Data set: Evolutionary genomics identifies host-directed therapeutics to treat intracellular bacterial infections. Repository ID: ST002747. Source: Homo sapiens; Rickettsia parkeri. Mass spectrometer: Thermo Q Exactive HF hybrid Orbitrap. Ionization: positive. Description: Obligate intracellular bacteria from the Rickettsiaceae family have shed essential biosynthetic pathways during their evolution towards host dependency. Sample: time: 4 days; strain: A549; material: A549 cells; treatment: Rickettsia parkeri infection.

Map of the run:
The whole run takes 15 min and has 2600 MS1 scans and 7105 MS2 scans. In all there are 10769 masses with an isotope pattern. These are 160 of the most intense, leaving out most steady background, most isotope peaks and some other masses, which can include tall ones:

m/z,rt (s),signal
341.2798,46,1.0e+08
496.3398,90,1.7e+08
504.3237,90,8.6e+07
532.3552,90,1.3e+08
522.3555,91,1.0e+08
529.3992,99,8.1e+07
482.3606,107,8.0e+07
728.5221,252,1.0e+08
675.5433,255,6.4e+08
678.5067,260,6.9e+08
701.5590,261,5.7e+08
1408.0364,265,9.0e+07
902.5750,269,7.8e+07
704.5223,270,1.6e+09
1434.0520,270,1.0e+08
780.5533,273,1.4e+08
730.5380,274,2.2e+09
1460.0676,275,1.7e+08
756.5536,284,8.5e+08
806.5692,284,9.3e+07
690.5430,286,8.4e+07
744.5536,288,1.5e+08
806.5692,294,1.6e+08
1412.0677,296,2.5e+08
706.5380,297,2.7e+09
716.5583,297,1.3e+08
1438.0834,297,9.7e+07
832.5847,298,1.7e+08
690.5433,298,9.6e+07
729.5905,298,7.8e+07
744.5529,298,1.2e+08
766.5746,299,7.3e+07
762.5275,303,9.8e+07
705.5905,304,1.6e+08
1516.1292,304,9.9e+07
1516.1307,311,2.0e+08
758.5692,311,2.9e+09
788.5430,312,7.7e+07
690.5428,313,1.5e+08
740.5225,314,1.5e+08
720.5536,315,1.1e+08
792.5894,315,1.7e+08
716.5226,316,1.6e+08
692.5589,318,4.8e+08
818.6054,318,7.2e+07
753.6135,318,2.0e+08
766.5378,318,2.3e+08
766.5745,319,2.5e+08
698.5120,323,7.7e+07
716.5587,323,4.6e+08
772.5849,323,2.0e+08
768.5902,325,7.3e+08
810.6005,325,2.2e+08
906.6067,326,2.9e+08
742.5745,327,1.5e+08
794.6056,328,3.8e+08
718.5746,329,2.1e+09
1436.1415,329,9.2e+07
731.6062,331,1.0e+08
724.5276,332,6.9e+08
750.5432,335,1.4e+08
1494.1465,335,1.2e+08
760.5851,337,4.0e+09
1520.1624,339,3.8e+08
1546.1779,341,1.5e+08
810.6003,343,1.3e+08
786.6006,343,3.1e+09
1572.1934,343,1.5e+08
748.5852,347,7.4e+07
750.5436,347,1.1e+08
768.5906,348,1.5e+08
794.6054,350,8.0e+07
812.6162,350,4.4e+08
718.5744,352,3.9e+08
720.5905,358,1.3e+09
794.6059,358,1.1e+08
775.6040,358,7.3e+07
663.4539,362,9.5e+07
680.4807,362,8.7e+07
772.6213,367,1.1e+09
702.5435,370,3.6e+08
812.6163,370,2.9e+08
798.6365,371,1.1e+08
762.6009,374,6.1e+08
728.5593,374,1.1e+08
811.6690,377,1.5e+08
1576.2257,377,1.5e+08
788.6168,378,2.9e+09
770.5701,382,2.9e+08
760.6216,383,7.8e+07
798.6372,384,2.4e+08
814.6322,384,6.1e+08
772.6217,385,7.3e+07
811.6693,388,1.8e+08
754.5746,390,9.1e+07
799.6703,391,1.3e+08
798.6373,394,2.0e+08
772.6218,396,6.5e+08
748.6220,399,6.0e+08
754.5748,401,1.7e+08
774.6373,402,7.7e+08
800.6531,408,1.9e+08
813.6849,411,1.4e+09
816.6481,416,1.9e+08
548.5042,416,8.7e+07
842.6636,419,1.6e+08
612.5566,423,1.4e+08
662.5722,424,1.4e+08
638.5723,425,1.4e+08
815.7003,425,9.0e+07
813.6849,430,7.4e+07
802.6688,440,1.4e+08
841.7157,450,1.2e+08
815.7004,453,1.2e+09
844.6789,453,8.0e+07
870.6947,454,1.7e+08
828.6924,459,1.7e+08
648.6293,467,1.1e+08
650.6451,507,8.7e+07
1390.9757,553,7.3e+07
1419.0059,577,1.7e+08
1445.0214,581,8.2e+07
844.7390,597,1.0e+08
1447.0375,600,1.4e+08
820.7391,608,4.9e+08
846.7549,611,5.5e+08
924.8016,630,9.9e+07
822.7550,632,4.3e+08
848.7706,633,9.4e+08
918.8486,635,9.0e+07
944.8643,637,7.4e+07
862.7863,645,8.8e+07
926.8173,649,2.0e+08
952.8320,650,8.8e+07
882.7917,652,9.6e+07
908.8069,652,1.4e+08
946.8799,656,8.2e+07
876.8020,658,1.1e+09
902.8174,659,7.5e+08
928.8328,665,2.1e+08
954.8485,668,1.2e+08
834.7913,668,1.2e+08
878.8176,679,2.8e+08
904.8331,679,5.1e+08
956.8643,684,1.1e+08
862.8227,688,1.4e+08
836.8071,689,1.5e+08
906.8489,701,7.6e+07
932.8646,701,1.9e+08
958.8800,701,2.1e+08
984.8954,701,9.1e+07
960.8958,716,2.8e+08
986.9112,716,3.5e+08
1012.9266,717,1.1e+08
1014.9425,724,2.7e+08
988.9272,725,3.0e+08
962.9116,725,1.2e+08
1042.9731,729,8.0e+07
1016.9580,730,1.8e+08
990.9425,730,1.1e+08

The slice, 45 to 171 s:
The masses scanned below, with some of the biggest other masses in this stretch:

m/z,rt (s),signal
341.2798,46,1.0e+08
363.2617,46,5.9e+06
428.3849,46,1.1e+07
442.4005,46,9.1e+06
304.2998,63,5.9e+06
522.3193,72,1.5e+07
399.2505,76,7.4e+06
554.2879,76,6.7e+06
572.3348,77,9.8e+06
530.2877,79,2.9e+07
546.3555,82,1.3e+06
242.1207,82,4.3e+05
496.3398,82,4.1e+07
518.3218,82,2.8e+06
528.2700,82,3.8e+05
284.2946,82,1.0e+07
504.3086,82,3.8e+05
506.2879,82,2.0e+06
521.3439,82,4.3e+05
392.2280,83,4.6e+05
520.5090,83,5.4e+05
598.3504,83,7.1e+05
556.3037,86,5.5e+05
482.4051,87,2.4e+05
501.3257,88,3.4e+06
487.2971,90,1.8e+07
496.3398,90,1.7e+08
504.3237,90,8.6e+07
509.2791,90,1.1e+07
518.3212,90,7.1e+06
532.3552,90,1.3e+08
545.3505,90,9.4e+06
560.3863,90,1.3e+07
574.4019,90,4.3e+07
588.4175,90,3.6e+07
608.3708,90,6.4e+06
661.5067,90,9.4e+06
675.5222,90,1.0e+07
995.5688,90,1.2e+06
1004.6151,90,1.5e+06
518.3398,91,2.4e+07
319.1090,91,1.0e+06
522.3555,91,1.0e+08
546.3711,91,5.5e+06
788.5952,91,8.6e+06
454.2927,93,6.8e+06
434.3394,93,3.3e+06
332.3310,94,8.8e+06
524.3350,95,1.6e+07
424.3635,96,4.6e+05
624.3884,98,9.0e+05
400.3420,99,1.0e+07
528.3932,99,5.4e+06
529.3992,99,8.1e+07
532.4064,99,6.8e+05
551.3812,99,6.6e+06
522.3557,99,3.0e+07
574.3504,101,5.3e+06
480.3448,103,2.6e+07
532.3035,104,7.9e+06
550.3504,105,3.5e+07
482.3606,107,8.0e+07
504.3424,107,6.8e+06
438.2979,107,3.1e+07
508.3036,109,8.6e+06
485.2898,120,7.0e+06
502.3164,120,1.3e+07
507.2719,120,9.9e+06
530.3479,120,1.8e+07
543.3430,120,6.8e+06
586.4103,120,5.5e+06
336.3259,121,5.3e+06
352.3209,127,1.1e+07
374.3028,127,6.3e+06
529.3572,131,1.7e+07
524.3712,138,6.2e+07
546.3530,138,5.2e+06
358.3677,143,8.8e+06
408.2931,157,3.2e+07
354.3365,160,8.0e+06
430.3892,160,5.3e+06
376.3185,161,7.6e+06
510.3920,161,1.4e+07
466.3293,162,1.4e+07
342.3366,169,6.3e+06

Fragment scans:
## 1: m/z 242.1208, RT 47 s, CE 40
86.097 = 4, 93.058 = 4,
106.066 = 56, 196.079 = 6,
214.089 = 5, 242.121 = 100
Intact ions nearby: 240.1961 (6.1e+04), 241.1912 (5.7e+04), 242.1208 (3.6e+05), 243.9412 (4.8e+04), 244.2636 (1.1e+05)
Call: C12H20NO2S+; most likely C12H19NO2S as [M+H]+. No structure assigned. A better scan would help confirm this. Confidence 0.76.
Peaks: 242.121 = C12H20NO2S+ precursor; 106.066 = C7H8N+; 86.097 = C5H12N+

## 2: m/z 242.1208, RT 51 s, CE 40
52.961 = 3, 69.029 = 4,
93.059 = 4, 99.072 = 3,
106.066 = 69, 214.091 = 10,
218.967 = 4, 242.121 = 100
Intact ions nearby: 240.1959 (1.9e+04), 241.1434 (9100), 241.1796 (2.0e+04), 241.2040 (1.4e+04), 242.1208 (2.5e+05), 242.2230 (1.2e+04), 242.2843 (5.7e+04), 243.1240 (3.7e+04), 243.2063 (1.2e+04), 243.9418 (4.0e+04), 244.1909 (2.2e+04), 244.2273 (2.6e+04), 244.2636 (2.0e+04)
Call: C12H20NO2S+; most likely C12H19NO2S as [M+H]+. No structure assigned. A better scan would help confirm this. Confidence 0.76.
Peaks: 242.121 = C12H20NO2S+ precursor; 214.091 = C10H16NO2S+ (loss of C2H4); 106.066 = C7H8N+

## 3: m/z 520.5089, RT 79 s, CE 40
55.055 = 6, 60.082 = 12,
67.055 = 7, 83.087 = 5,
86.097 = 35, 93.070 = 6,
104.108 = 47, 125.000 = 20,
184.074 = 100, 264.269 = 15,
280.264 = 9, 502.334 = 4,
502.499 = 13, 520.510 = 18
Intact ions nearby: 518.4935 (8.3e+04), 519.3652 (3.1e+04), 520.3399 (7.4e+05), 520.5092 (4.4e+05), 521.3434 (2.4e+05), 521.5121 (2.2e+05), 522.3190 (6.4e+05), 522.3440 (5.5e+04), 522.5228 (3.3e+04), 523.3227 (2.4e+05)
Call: Low-mass fragments fit 104.108 C5H14NO+, 93.070 C7H9+, 86.097 C5H12N+. The spectrum may be mixed.

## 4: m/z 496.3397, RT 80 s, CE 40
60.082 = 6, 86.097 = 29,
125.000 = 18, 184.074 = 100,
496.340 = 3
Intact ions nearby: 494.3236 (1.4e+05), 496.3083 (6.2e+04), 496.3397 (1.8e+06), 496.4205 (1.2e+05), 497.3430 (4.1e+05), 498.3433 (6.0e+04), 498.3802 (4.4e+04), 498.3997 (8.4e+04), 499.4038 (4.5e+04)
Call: Level 3: LPC 16:0 | C24H50NO7P | [M+H]+.
Peaks: 496.340 = C24H51NO7P+ precursor; 184.074 = C5H15NO4P+; 125.000 = C2H6O4P+; 86.097 = C5H12N+; 60.082 = C3H10N+

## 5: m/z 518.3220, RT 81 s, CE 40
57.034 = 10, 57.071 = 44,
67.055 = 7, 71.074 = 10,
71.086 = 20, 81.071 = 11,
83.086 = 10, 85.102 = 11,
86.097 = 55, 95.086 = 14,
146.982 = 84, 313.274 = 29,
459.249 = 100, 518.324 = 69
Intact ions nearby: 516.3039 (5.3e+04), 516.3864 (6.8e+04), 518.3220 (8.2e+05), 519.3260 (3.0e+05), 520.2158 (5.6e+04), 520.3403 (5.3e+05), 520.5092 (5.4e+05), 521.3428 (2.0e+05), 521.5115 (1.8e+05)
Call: Appears at about the same time as scan 4, and the two masses fit one molecule, C24H50NO7P, as [M+H]+ there and [M+Na]+ here. Probably LPC 16:0, C24H50NO7P, as [M+Na]+. Confidence 0.73.
Peaks: 518.324 = C24H50NNaO7P+ precursor; 146.982 = C2H5NaO4P+; 95.086 = C7H11+; 86.097 = C5H12N+; 85.102 = C6H13+; 83.086 = C6H11+; 81.071 = C6H9+; 71.086 = C5H11+; 67.055 = C5H7+; 57.071 = C4H9+; 57.034 = C3H5O+

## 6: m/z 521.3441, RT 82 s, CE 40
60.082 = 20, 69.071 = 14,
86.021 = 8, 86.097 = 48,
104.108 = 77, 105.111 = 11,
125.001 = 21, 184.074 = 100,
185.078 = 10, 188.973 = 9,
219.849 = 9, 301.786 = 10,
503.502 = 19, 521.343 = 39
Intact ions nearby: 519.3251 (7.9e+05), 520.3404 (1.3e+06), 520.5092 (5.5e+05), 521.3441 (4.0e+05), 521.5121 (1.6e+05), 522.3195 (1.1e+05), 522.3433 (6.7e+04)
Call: Ion formula probably C26H51NO7P+. What was isolated is the M+1 isotope of that ion. Confidence 0.78.

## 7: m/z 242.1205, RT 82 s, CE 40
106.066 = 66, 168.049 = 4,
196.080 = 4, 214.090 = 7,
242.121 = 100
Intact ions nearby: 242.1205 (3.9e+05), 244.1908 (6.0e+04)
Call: C12H20NO2S+; most likely C12H19NO2S as [M+H]+. No structure assigned. A better scan would help confirm this. Confidence 0.90.
Peaks: 242.121 = C12H20NO2S+ precursor; 196.080 = C10H14NOS+ (loss of C2H6O); 168.049 = C8H10NOS+ (loss of C4H10O); 106.066 = C7H8N+

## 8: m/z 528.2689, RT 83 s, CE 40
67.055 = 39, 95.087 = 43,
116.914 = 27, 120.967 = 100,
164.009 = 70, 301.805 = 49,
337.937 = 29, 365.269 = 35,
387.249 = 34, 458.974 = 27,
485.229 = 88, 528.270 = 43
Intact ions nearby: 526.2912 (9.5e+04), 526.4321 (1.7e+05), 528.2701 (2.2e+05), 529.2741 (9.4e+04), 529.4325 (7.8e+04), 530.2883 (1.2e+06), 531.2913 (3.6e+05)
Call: Ion formula probably C24H44NNaO8P+. This ion alone may not settle the call.

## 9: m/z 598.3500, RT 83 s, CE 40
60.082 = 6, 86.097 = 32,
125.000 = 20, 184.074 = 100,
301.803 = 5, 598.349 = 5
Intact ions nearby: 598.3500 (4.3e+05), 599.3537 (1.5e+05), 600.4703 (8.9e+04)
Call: Ion formula probably C31H53NO8P+. Confidence 0.75.
Peaks: 598.349 = C31H53NO8P+ precursor; 184.074 = C5H15NO4P+; 125.000 = C2H6O4P+; 86.097 = C5H12N+; 60.082 = C3H10N+

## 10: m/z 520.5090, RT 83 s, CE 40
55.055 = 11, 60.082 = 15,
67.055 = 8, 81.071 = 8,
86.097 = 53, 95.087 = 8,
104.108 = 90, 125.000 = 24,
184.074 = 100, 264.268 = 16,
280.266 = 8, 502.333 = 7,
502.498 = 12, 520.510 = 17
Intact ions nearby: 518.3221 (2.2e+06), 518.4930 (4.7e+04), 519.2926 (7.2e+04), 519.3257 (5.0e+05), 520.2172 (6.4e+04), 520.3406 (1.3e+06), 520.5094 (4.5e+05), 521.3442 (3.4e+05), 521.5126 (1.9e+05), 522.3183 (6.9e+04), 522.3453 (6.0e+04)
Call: Low-mass fragments fit 104.108 C5H14NO+, 95.087 C7H11+, 86.097 C5H12N+. The spectrum may be mixed.

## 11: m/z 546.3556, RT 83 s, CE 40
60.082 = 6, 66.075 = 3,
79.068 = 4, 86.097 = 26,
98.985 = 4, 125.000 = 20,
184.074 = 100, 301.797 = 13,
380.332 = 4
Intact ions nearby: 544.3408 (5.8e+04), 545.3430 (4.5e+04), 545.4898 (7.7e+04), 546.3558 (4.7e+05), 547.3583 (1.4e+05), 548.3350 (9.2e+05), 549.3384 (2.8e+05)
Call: C28H53NO7P+; most likely C28H52NO7P as [M+H]+. No structure assigned. Confidence 0.74. Likely class: Glycerophospholipids.
Peaks: 184.074 = C5H15NO4P+; 125.000 = C2H6O4P+; 86.097 = C5H12N+; 60.082 = C3H10N+

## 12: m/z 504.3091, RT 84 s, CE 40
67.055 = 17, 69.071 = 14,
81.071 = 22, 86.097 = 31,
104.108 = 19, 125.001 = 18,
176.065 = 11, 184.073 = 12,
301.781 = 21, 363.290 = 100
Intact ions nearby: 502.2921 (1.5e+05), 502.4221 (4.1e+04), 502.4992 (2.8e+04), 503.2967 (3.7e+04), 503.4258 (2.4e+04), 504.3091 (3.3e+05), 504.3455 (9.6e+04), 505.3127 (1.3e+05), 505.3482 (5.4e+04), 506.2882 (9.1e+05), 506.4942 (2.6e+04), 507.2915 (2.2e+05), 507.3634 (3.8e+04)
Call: Ion formula probably C25H47NO7P+.

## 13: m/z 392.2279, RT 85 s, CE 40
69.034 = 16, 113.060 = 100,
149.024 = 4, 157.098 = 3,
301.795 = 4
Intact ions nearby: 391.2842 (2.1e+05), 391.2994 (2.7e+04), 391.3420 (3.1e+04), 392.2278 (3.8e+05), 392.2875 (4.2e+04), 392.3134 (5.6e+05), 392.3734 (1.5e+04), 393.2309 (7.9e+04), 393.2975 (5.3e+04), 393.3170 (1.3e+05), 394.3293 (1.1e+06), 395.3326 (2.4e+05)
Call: Tentatively C=C(C)C(=O)OCCOCCOCCOCCOCCOC(=O)C(=C)C or a related isomer (C18H30O8, [M+NH4]+). Confidence 0.52. The spectrum may be mixed.
Possible structures for C18H30O8 [M+NH4]+ (probability): C=C(C)C(=O)OCCOCCOCCOCCOCCOC(=O)C(=C)C, p=0.37; something else, p=0.63
Peaks: 113.060 = C6H9O2+; 69.034 = C4H5O+

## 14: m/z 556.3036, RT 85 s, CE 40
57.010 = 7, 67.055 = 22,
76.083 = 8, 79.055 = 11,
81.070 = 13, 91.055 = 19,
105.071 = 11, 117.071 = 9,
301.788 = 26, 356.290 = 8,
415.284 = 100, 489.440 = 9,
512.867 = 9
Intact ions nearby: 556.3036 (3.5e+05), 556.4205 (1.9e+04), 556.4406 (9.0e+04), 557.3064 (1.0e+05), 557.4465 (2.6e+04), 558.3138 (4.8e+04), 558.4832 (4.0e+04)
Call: Ion formula probably C28H47NO8P+.

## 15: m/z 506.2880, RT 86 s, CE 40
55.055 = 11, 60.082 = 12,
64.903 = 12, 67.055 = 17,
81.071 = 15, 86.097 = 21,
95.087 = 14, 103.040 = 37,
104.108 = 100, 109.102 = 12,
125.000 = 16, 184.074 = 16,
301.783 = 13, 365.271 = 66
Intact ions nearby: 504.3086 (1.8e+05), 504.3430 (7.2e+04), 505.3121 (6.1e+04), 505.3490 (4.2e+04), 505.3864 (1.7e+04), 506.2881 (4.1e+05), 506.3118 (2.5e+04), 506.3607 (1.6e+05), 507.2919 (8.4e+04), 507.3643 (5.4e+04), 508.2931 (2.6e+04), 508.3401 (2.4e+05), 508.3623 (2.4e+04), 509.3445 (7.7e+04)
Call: Ion formula probably C24H45NO8P+. Confidence 0.53.
Peaks: 365.271 = C22H37O4+; 184.074 = C5H15NO4P+; 125.000 = C2H6O4P+; 109.102 = C8H13+; 104.108 = C5H14NO+; 103.040 = C4H7O3+; 95.087 = C7H11+; 86.097 = C5H12N+; 81.071 = C6H9+; 67.055 = C5H7+; 60.082 = C3H10N+; 55.055 = C4H7+

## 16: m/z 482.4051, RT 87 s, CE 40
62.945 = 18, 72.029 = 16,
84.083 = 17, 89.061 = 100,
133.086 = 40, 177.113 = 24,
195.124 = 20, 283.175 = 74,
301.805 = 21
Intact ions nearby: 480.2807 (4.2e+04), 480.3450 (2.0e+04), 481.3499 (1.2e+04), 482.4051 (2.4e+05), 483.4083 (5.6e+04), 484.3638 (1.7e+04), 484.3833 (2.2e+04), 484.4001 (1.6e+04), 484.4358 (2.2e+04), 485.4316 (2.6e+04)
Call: C25H56NO7+; most likely C25H52O7 as [M+NH4]+. No structure assigned. Confidence 0.90. Likely class: Organooxygen compounds.
Possible structures for C25H52O7 [M+NH4]+ (probability): CCCCCCCCCCCCCOCCOCCOCCOCCOCCOCCO, p=0.28; CCCCCCCCCCCC(C)OCCOCCOCCOCCOCCOCCO (in silico), p=0.06; something else, p=0.66
Peaks: 195.124 = C8H19O5+

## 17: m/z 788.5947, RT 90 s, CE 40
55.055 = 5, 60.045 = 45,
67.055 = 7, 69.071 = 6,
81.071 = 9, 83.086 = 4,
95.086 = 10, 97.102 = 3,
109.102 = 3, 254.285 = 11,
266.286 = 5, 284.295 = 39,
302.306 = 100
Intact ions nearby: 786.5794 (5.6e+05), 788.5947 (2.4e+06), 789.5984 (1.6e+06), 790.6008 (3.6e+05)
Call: Low-mass fragments fit 95.086 C7H11+, 81.071 C6H9+, 69.071 C5H9+, 67.055 C5H7+, 60.045 C2H6NO+.

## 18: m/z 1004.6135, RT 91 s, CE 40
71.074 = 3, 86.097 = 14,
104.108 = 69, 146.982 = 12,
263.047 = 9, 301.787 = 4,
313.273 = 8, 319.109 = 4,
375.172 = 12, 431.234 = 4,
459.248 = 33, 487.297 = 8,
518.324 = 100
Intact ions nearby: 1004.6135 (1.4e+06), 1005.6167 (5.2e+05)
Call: Low-mass fragments fit 104.108 C5H14NO+, 86.097 C5H12N+.

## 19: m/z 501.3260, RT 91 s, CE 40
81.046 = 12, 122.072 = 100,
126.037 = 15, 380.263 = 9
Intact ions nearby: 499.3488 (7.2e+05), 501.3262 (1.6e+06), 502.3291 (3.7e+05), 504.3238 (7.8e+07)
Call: Low-mass fragments fit 122.072 C6H8N3+, 81.046 C4H5N2+.

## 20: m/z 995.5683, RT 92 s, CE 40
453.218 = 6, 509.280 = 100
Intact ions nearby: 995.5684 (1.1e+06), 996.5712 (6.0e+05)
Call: [2M+Na]+ of C29H43O4P; best candidate, uncertain: CC(C)(C)c1cc2c(c(C(C)(C)C)c1)OP(=O)(O)Oc1c(cc(C(C)(C)C)cc1C(C)(C)C)C2. This ion alone may not settle the call. Confidence 0.57.
Peaks: 509.280 = C22H48NaO7P2+; 453.218 = C18H40NaO7P2+

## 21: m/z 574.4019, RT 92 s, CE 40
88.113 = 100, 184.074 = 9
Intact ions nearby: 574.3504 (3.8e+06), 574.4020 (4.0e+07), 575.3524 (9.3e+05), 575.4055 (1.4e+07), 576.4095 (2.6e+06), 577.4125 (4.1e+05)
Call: Tentative formulas, best first: C34H57NO4P+ 0.39. Low-mass fragments fit 88.113 C5H14N+.

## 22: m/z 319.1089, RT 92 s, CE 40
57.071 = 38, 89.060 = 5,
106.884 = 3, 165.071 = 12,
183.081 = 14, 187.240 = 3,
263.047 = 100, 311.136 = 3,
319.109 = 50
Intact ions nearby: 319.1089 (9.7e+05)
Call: Ion formula probably C19H15N2O3+. Confidence 0.60.
Peaks: 319.109 = C19H15N2O3+ precursor; 183.081 = C13H11O+; 165.071 = C13H9+

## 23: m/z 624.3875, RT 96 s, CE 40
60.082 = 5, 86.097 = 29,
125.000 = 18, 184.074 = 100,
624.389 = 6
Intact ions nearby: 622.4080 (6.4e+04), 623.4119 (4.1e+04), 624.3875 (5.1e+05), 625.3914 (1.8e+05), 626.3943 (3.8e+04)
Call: Tentatively the lipid PC 22:1;O2 (C30H58NO10P, [M+H]+). Confidence 0.94.
Peaks: 624.389 = C30H59NO10P+ precursor; 184.074 = C5H15NO4P+; 125.000 = C2H6O4P+; 86.097 = C5H12N+; 60.082 = C3H10N+

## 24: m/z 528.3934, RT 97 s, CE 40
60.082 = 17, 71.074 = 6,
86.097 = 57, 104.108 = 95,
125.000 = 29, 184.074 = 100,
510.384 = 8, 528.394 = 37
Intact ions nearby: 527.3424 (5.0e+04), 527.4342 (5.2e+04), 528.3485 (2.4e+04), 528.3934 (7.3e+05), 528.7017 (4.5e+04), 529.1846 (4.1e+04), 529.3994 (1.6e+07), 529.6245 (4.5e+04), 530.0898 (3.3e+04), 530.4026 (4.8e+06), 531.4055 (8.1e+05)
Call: Low-mass fragments fit 104.108 C5H14NO+, 86.097 C5H12N+.

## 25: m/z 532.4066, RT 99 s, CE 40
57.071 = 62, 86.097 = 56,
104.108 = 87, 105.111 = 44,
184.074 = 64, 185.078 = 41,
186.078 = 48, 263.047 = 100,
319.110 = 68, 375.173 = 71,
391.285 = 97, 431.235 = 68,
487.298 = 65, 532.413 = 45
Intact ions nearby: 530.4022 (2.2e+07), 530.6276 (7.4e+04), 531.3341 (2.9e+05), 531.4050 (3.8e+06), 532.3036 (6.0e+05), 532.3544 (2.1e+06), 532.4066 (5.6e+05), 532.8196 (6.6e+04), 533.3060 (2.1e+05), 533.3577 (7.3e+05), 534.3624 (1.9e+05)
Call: Low-mass fragments fit 104.108 C5H14NO+, 86.097 C5H12N+. The spectrum may be mixed.

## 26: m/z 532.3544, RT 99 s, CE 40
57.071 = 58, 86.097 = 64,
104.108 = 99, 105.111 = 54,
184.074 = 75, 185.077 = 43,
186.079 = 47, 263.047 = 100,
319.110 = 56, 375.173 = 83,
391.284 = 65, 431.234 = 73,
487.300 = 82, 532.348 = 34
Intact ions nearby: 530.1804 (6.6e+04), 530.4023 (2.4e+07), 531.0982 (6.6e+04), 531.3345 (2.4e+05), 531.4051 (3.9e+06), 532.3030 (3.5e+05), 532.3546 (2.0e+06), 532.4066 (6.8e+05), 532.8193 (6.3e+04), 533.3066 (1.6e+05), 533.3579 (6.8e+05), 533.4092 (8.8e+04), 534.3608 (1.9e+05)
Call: Precursor loses C2H7N to 487.300. Low-mass fragments fit 104.108 C5H14NO+, 86.097 C5H12N+, 57.071 C4H9+.

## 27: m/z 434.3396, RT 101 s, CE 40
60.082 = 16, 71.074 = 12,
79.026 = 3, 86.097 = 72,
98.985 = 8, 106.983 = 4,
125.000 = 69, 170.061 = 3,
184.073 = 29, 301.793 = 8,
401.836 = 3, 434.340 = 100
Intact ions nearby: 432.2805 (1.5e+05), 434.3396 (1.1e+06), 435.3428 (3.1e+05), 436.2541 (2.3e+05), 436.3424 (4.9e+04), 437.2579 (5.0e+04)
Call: C23H49NO4P+; most likely C23H48NO4P as [M+H]+. No structure assigned. Confidence 0.82.
Peaks: 434.340 = C23H49NO4P+ precursor; 125.000 = C2H6O4P+; 98.985 = H4O4P+; 86.097 = C5H12N+; 60.082 = C3H10N+

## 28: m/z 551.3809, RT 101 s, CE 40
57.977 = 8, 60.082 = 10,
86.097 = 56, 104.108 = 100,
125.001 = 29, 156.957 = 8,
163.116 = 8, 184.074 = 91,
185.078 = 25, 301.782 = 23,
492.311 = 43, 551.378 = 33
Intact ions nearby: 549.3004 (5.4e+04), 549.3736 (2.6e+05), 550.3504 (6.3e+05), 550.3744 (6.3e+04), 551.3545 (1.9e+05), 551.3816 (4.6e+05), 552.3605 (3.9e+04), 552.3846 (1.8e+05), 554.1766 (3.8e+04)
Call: Precursor loses C3H9N to 492.311. Low-mass fragments fit 104.108 C5H14NO+, 86.097 C5H12N+.

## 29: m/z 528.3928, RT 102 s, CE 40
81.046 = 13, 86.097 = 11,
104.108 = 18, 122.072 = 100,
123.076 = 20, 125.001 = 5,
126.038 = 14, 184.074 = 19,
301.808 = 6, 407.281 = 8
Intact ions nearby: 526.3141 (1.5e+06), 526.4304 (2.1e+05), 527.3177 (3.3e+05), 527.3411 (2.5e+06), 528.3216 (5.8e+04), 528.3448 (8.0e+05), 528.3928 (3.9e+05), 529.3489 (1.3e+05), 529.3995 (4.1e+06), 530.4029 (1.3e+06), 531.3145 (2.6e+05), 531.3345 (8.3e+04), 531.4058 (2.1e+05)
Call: Low-mass fragments fit 122.072 C6H8N3+, 104.108 C5H14NO+, 86.097 C5H12N+, 81.046 C4H5N2+. The spectrum may be mixed.

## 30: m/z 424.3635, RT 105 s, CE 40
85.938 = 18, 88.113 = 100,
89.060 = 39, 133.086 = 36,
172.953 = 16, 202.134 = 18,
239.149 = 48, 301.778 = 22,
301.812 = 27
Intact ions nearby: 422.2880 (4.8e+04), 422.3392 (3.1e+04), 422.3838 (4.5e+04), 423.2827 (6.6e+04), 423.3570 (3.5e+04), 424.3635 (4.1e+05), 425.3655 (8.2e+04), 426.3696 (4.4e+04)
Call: Composition C22H50NO6+; not identified further. A better scan would help confirm this. Confidence 0.97.

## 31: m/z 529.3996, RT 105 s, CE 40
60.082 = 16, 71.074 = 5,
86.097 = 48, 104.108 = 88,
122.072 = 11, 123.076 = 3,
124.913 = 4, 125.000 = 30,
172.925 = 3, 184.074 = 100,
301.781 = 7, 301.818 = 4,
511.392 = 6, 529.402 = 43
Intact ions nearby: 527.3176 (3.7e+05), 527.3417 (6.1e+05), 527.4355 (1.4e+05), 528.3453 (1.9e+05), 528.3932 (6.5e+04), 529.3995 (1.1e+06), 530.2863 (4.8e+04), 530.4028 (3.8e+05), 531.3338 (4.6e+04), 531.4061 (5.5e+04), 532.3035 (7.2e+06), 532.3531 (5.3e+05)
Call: Low-mass fragments fit 122.072 C6H8N3+, 104.108 C5H14NO+, 86.097 C5H12N+.

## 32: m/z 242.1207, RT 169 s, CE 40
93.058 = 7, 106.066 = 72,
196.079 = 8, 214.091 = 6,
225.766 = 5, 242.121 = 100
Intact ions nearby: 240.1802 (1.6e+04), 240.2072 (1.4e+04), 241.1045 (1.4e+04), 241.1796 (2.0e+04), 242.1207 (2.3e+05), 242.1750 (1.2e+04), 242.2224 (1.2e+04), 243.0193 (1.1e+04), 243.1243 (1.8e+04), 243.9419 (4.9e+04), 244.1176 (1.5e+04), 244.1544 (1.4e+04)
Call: C12H20NO2S+; most likely C12H19NO2S as [M+H]+. No structure assigned. A better scan would help confirm this. Confidence 0.73.
Peaks: 242.121 = C12H20NO2S+ precursor; 214.091 = C10H16NO2S+ (loss of C2H4); 106.066 = C7H8N+

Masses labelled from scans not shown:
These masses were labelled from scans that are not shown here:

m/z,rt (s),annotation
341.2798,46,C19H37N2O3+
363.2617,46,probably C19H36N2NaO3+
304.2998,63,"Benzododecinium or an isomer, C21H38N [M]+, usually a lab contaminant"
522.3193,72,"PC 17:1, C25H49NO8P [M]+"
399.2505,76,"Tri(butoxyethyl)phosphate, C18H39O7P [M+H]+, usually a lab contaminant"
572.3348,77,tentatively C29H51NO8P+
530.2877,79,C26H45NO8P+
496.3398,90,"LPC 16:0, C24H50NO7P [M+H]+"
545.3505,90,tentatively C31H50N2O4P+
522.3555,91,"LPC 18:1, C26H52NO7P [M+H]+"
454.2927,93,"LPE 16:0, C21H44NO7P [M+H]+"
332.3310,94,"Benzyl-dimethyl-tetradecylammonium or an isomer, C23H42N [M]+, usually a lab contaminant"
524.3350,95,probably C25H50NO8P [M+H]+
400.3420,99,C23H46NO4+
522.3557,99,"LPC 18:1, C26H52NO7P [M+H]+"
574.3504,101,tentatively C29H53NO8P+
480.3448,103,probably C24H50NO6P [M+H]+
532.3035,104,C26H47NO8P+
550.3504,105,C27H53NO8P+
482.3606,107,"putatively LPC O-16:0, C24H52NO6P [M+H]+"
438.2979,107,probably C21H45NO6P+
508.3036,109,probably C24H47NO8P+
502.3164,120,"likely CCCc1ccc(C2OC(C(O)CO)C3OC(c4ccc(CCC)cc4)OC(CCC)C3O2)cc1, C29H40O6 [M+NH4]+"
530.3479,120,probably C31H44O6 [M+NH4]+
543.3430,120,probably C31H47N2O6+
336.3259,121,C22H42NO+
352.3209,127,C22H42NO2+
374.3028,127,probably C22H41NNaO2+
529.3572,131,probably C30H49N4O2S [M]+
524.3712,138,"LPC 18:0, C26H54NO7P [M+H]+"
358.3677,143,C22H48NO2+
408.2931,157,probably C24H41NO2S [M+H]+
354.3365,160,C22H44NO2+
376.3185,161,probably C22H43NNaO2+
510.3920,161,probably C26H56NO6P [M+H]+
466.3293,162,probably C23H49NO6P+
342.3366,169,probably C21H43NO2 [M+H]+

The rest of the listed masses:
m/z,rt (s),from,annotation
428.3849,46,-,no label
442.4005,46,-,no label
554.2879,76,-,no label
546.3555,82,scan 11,probably C28H52NO7P [M+H]+
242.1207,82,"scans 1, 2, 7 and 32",probably C12H19NO2S [M+H]+
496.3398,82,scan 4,"LPC 16:0, C24H50NO7P [M+H]+"
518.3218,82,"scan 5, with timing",probably [M+Na]+ of the molecule that gives 496.3398 (LPC 16:0)
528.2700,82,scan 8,tentatively C24H44NNaO8P+
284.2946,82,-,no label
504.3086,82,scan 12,tentatively C25H47NO7P+
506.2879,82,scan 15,tentatively C24H45NO8P+
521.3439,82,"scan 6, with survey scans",probably an isotope peak of 520.3405
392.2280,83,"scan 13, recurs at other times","tentatively C=C(C)C(=O)OCCOCCOCCOCCOCCOC(=O)C(=C)C or an isomer, C18H30O8 [M+NH4]+ (the spectrum may be mixed), usually a lab contaminant (perhaps background, or a peak's tail)"
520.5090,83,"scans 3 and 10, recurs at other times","no label (perhaps background, or a peak's tail)"
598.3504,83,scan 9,tentatively C31H53NO8P+
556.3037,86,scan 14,tentatively C28H47NO8P+
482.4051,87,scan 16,probably C25H52O7 [M+NH4]+
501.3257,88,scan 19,no label
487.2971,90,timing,"probably [M+H]+ of the molecule that gives 995.5688 (C29H43O4P), usually a lab contaminant"
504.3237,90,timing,"probably [M+NH4]+ of the molecule that gives 995.5688 (C29H43O4P), usually a lab contaminant"
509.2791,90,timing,"probably [M+Na]+ of the molecule that gives 995.5688 (C29H43O4P), usually a lab contaminant"
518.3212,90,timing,probably [M+Na]+ of the molecule that gives 496.3398 (LPC 16:0)
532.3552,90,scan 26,no label
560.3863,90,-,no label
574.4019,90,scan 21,no label
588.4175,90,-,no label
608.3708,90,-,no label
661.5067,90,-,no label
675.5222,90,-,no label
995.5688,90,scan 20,"tentatively CC(C)(C)c1cc2c(c(C(C)(C)C)c1)OP(=O)(O)Oc1c(cc(C(C)(C)C)cc1C(C)(C)C)C2, C29H43O4P [2M+Na]+, usually a lab contaminant"
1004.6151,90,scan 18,no label
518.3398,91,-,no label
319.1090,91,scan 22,tentatively C19H15N2O3+
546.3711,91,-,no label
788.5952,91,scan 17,no label
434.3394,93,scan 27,probably C23H48NO4P [M+H]+
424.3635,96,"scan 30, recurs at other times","probably C22H50NO6+ (perhaps background, or a peak's tail)"
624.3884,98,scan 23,"tentatively PC 22:1;O2, C30H58NO10P [M+H]+"
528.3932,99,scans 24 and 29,no label
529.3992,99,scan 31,no label
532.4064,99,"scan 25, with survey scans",probably an isotope peak of 529.3992
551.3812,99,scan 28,no label
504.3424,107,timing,probably [M+Na]+ of the molecule that gives 482.3606 (putatively LPC O-16:0)
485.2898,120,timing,probably [M+H]+ of the molecule that gives 502.3164 (C29H40O6)
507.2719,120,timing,probably [M+Na]+ of the molecule that gives 502.3164 (C29H40O6)
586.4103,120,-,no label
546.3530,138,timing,probably [M+Na]+ of the molecule that gives 524.3712 (LPC 18:0)
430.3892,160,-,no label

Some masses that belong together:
- At 82 s, 2 masses probably come from one molecule, LPC 16:0 (C24H50NO7P): 496.3398 [M+H]+ and 518.3218 [M+Na]+.
- At 90 s, 2 masses probably come from one molecule, LPC 16:0 (C24H50NO7P): 496.3398 [M+H]+ and 518.3212 [M+Na]+.
- At 90 s, 4 masses probably come from one molecule, tentatively CC(C)(C)c1cc2c(c(C(C)(C)C)c1)OP(=O)(O)Oc1c(cc(C(C)(C)C)cc1C(C)(C)C)C2 (C29H43O4P), usually a lab contaminant: 995.5688 [2M+Na]+, 487.2971 [M+H]+, 509.2791 [M+Na]+ and 504.3237 [M+NH4]+.
- At 107 s, 2 masses probably come from one molecule, putatively LPC O-16:0 (C24H52NO6P): 482.3606 [M+H]+ and 504.3424 [M+Na]+.
- At 120 s, 3 masses probably come from one molecule, likely CCCc1ccc(C2OC(C(O)CO)C3OC(c4ccc(CCC)cc4)OC(CCC)C3O2)cc1 (C29H40O6): 502.3164 [M+NH4]+, 485.2898 [M+H]+ and 507.2719 [M+Na]+.
- At 138 s, 2 masses probably come from one molecule, LPC 18:0 (C26H54NO7P): 524.3712 [M+H]+ and 546.3530 [M+Na]+.